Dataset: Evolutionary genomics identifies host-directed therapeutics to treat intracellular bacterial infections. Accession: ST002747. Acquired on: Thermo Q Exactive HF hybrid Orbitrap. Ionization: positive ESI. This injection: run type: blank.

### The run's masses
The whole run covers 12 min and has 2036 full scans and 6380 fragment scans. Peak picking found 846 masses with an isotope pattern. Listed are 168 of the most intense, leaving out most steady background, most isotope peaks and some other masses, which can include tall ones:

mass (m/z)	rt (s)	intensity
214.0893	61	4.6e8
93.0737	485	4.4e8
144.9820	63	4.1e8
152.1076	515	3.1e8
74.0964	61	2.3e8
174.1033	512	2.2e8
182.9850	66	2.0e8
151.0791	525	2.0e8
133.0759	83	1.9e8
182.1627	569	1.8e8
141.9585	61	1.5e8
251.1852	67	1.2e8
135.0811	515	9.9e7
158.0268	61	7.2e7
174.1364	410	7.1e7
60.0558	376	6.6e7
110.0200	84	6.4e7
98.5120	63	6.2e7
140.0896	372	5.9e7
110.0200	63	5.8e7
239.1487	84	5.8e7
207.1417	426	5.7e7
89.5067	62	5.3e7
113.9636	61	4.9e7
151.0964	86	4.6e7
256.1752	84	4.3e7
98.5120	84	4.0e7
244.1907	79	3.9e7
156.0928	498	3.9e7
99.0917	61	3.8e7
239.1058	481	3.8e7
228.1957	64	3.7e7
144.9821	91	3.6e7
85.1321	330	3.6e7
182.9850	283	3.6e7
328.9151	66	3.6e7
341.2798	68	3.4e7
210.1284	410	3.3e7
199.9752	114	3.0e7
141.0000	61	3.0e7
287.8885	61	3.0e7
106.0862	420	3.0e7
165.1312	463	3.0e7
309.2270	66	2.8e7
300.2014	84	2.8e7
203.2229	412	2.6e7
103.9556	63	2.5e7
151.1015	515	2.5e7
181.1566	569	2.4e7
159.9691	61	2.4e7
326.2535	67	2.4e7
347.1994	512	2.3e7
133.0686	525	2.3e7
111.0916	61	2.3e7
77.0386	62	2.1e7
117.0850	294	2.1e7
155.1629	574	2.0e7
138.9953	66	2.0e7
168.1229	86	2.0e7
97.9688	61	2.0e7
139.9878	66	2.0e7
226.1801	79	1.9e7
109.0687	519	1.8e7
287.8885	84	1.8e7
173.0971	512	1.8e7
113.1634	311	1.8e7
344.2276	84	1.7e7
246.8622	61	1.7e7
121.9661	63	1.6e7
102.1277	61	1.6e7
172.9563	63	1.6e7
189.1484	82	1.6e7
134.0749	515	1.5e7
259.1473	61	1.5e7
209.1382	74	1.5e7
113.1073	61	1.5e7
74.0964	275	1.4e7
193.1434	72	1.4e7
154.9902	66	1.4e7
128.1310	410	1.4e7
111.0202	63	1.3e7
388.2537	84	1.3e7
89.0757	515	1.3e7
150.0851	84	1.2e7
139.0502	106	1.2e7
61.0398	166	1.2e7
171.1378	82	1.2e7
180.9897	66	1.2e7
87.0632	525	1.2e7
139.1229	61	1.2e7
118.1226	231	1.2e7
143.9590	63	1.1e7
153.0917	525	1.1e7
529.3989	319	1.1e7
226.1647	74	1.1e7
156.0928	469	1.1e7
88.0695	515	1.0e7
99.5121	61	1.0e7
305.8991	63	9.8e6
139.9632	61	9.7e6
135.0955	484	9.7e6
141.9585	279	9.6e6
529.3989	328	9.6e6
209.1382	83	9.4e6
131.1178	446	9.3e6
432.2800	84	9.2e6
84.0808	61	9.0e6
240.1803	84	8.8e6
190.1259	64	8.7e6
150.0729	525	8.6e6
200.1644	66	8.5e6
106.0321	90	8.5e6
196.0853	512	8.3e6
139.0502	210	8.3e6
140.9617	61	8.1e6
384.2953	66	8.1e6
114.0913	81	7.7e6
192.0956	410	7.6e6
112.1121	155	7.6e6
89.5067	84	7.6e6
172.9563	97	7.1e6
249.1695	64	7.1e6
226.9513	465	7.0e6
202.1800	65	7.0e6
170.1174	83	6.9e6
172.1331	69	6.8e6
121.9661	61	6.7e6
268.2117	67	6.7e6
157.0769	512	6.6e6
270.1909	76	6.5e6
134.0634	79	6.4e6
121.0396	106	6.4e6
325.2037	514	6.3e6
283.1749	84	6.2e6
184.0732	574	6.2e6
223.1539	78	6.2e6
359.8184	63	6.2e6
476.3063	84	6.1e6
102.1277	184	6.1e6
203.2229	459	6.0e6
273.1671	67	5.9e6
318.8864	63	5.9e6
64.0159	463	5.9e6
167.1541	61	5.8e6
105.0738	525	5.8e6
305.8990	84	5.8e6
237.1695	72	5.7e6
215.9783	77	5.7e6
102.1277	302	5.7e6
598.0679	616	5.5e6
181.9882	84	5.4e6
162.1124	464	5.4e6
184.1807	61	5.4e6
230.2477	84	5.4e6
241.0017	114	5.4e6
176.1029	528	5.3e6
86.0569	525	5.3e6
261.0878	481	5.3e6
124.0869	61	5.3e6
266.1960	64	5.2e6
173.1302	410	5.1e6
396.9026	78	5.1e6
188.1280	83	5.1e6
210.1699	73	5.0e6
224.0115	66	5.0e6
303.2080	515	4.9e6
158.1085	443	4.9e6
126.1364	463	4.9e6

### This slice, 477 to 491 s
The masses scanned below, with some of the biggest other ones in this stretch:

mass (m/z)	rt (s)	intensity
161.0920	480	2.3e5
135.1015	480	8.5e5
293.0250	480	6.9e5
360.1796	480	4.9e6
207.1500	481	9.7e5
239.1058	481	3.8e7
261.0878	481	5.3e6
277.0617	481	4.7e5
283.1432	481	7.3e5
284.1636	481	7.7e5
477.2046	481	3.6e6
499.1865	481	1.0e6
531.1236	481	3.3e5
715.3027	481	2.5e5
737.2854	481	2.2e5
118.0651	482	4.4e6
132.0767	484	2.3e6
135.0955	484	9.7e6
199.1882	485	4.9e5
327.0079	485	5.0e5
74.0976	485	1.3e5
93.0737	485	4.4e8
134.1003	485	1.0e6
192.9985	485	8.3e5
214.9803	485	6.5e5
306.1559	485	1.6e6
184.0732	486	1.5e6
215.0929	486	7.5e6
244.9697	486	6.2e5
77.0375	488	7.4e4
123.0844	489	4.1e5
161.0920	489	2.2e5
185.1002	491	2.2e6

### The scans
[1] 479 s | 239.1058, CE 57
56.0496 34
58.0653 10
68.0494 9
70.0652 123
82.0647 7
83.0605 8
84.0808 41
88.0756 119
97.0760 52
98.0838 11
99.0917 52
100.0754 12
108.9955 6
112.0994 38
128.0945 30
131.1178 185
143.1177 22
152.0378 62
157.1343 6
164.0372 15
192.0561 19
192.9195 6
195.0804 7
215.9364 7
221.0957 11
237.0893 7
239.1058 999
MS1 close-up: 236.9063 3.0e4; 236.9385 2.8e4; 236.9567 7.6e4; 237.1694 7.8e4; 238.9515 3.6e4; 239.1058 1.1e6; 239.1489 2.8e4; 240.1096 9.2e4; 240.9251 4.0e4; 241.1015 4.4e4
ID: [M+H]+, C8H18N2O4S, O=S(=O)([O-])CCN1CC[NH+](CCO)CC1, 4-(2-Hydroxyethyl)-1-piperazineethanesulfonic acid [level 2] A positional isomer or stereoisomer could give the same spectrum.
Peak formulas, by exact mass:
  58.0653 = C3H8N+ (C5H11NO4S lost)
  70.0652 = C4H8N+ (C4H11NO4S lost)
  84.0808 = C5H10N+ (C3H9NO4S lost)
  88.0756 = C4H10NO+ (C4H9NO3S lost)
  97.0760 = C5H9N2+
  99.0917 = C5H11N2+ (C3H8O4S lost)
  100.0754 = C5H10NO+ (C3H9NO3S lost)
  131.1178 = C6H15N2O+ (C2H4O3S lost)
  143.1177 = C7H15N2O+ (CH4O3S lost)
  152.0378 = C4H10NO3S+ (C4H9NO lost)
  157.1343 = C8H17N2O+ (H2O3S lost)
  164.0372 = C5H10NO3S+ (C3H9NO lost)
  195.0804 = C6H15N2O3S+ (C2H4O lost)
  221.0957 = C8H17N2O3S+ (H2O lost)
  239.1058 = C8H19N2O4S+ precursor

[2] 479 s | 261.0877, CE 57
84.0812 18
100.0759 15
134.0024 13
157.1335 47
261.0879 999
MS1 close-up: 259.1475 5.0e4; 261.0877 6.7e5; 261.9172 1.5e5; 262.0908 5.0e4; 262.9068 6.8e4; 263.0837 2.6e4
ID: Comes out with scan 1, and the two masses fit one molecule, C8H18N2O4S, as [M+H]+ there and [M+Na]+ here. That would make the ion C8H18N2NaO4S+.
Candidates for C8H18N2O4S [M+Na]+, with the chance of each:
  0.32 4-(2-Hydroxyethyl)-1-piperazineethanesulfonic acid, O=S(=O)(O)CCN1CCN(CCO)CC1
  0.04 CC(=O)NCCCN(C)CCS(=O)(=O)O (in silico)
  0.64 something else
Peak formulas, by exact mass:
  84.0812 = C5H10N+ (C3H8NNaO4S lost)
  100.0759 = C5H10NO+ (C3H8NNaO3S lost)
  157.1335 = C8H17N2O+ (HNaO3S lost)
  261.0879 = C8H18N2NaO4S+ precursor

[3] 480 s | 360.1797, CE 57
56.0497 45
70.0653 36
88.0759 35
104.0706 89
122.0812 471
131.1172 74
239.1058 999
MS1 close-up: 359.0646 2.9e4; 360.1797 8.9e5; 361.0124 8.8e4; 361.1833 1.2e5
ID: Low-mass fragments fit 122.0812 C4H12NO3+, 104.0706 C4H10NO2+. No formula scored well. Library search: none.

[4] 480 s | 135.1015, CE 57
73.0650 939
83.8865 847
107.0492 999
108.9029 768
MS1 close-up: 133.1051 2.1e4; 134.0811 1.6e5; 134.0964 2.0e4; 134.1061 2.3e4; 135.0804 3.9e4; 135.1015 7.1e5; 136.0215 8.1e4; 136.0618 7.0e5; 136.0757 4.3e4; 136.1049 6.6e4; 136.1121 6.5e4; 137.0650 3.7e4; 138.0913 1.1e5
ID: Likely formula C6H14O3 ([M+H]+, ion C6H15O3+). Much of the strong signal is not assigned to this ion.

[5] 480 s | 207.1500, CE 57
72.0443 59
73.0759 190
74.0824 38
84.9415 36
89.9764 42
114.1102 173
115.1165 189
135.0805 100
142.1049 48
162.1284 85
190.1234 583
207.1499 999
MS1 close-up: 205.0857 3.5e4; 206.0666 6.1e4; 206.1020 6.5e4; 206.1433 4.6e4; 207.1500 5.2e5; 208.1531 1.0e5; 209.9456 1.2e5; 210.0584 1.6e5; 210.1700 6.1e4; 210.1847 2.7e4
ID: Precursor loses NH3 to 190.1234, CH3NO to 162.1284. Low-mass fragments fit 135.0805 C9H11O+, 73.0759 C3H9N2+, 72.0443 C3H6NO+. No formula scored well. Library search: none.

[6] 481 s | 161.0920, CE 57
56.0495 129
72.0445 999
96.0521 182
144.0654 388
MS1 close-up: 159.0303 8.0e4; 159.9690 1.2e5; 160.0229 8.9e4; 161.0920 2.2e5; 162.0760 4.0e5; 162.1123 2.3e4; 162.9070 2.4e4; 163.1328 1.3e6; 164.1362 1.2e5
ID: Likely formula C6H12N2O3 ([M+H]+, ion C6H13N2O3+). (p = 0.71).
Candidates for C6H12N2O3 [M+H]+, with the chance of each:
  0.27 Aviglycine, NCCOC=CC(N)C(=O)O
  0.04 2-aminoethyl 2-acetamidoacetate, CC(=O)NCC(=O)OCCN
  0.69 something else
Peak formulas, by exact mass:
  56.0495 = C3H6N+ (C3H7NO3 lost)
  72.0445 = C3H6NO+ (C3H7NO2 lost)
  144.0654 = C6H10NO3+ (NH3 lost)

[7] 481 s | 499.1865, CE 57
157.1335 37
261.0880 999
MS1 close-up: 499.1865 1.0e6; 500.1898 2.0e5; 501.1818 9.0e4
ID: Elutes with scan 1, and together they fit one molecule, C8H18N2O4S, as [M+H]+ there and [2M+Na]+ here. So this ion is probably C16H36N4NaO8S2+.

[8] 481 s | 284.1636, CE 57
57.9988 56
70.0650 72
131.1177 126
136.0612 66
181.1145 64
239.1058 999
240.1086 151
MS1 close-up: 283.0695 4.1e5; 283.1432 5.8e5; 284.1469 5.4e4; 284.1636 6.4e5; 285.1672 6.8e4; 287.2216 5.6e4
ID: Precursor loses C2H7N to 239.1058. Low-mass fragments fit 131.1177 C6H15N2O+, 70.0650 C4H8N+. Tentative formulas, best first: C10H26N3O4S+ 0.38. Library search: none.

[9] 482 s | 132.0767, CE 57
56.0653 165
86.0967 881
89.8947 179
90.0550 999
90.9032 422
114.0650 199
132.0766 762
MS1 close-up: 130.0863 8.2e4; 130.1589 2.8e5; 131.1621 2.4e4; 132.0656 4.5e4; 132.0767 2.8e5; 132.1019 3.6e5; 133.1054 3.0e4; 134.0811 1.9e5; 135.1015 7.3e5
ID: [M+H]+ of C4H9N3O2, probably Creatine, CN(CC(=O)O)C(=N)N. The spectrum may be mixed.

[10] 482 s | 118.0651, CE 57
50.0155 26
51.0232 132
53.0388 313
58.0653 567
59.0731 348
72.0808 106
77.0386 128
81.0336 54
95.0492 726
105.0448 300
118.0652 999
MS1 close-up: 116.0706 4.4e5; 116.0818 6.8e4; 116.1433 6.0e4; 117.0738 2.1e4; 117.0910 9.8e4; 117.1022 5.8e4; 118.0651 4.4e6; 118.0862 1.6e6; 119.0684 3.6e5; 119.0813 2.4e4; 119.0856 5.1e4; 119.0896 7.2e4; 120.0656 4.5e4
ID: Ion formula C8H8N+; adduct and structure open.

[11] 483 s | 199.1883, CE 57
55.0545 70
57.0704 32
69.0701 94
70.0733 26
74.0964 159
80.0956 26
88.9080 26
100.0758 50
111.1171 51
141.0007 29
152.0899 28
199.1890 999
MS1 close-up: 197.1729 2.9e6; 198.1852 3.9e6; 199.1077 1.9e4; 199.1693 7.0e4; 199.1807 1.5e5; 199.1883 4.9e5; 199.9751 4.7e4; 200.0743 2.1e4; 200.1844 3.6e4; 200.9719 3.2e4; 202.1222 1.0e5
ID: Best ion formula, uncertain: C12H24NO+. The selected precursor is its M+1 isotope peak. (p = 0.60)

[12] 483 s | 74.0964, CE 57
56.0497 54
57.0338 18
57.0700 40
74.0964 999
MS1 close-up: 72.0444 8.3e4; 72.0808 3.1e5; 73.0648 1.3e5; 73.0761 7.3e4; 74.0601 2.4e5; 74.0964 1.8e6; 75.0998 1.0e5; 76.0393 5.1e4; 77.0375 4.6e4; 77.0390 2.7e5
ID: Best ion formula, uncertain: C4H12N+.

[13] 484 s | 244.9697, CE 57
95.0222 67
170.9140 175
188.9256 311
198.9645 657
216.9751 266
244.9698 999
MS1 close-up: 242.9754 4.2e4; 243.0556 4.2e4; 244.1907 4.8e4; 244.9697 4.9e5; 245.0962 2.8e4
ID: Likely inorganic or metal-containing ion. (p = 0.80)

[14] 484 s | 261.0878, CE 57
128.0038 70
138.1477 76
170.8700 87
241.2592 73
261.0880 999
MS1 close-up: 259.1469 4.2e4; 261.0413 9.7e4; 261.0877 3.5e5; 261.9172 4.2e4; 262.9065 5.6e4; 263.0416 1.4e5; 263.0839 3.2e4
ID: Appears at about the same time as scan 1, and together they fit one molecule, C8H18N2O4S, as [M+H]+ there and [M+Na]+ here. So this ion is probably C8H18N2NaO4S+.

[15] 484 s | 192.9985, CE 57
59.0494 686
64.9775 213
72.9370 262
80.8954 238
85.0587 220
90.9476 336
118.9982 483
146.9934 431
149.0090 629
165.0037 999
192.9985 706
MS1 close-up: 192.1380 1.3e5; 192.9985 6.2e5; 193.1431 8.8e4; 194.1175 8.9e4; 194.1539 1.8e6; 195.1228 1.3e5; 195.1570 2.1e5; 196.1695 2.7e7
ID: Precursor loses CO to 165.0037, CO2 to 149.0090, CH2O2 to 146.9934, C2H2O3 to 118.9982. Tentative formulas, best first: C6H9O3S2+ 0.83. The first would be C6H8O3S2 as [M+H]+. Assuming C6H9O3S2+: fragment formulas: 165.0037 C5H9O2S2+, 149.0090 C5H9OS2+, 146.9934 C5H7OS2+, 118.9982 C4H7S2+, 59.0494 C3H7O+. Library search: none.

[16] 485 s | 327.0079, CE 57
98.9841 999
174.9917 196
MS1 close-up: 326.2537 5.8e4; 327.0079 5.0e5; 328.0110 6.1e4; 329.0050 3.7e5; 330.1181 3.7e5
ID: Best ion formula, uncertain: C9H19Cl3O4P+. (p = 0.88)

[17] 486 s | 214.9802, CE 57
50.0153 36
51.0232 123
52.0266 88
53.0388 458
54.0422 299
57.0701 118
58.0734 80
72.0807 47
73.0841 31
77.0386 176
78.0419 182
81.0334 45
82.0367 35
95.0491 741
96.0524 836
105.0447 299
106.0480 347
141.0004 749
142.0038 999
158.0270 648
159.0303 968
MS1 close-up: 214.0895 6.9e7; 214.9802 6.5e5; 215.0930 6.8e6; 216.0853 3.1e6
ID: No formula scored well. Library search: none. The spectrum may be mixed.

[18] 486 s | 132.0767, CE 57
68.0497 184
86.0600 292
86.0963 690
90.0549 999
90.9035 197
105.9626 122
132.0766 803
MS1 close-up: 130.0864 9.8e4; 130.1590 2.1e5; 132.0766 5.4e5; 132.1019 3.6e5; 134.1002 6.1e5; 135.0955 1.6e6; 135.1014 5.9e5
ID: [M+H]+ of C4H9N3O2; a weak lead is Creatine, CN(CC(=O)O)C(=N)N or something close to it.

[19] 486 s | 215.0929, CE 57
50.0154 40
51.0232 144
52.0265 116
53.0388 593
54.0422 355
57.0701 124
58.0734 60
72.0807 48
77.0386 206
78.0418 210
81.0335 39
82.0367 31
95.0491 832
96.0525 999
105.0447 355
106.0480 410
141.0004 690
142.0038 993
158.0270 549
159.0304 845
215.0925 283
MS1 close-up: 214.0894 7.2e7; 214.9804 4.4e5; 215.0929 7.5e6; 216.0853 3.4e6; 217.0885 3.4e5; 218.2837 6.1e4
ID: Precursor loses C4H8 to 159.0304. Low-mass fragments fit 105.0447 C6H5N2+, 95.0491 C6H7O+, 77.0386 C6H5+, 57.0701 C4H9+, 53.0388 C4H5+, 51.0232 C4H3+. No formula scored well. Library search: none.

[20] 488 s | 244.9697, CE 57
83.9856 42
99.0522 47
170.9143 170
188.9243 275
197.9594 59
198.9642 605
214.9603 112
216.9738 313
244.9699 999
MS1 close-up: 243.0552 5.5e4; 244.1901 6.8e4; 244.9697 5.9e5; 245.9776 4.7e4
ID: Likely inorganic or metal-containing ion. (p = 0.80)

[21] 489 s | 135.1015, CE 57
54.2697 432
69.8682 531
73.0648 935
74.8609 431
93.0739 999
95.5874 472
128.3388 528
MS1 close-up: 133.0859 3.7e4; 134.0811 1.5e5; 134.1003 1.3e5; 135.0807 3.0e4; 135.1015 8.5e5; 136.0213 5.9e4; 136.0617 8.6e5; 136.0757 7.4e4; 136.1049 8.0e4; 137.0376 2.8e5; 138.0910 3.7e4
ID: Ion formula C6H15O3+; adduct and structure open. A better scan would help confirm this. Much of the strong signal is not assigned to this ion.

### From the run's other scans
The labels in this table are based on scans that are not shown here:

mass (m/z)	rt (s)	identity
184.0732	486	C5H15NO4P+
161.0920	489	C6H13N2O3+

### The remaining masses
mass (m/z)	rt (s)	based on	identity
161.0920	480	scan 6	probably C6H12N2O3 [M+H]+
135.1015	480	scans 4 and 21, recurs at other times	probably C6H14O3 [M+H]+ (the spectrum may be mixed) (perhaps background, or a peak's tail)
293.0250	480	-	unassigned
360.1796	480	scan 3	unassigned
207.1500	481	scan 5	unassigned
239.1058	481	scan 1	putatively 4-(2-Hydroxyethyl)-1-piperazineethanesulfonic acid, C8H18N2O4S [M+H]+, usually a lab contaminant
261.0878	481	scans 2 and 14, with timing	probably [M+Na]+ of the molecule that gives 239.1058 (C8H18N2O4S), usually a lab contaminant
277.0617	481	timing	probably [M+K]+ of the molecule that gives 239.1058 (C8H18N2O4S), usually a lab contaminant
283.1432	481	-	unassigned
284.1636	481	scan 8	unassigned
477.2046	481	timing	probably [2M+H]+ of the molecule that gives 239.1058 (C8H18N2O4S), usually a lab contaminant
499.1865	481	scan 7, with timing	probably [2M+Na]+ of the molecule that gives 239.1058 (C8H18N2O4S), usually a lab contaminant
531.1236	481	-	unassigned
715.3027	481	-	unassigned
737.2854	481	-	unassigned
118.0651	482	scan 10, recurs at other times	probably C8H8N+ (perhaps background, or a peak's tail)
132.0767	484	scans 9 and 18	likely Creatine, C4H9N3O2 [M+H]+ (the spectrum may be mixed)
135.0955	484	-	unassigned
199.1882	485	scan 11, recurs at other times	perhaps an isotope peak of C12H24NO+ (perhaps background, or a peak's tail)
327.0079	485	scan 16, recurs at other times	tentatively C9H19Cl3O4P+ (perhaps background, or a peak's tail)
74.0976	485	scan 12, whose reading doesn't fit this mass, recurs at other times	unassigned (perhaps background, or a peak's tail)
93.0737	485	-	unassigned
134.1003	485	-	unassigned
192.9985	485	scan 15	unassigned
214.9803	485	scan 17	unassigned
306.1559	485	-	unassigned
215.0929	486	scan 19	unassigned
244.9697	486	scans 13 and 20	probably an inorganic or metal-containing ion
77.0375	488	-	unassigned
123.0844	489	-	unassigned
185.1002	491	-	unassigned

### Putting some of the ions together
- At 481 s, 5 masses probably come from one molecule, putatively 4-(2-Hydroxyethyl)-1-piperazineethanesulfonic acid (C8H18N2O4S), usually a lab contaminant: 239.1058 [M+H]+, 261.0878 [M+Na]+, 277.0617 [M+K]+, 477.2046 [2M+H]+ and 499.1865 [2M+Na]+.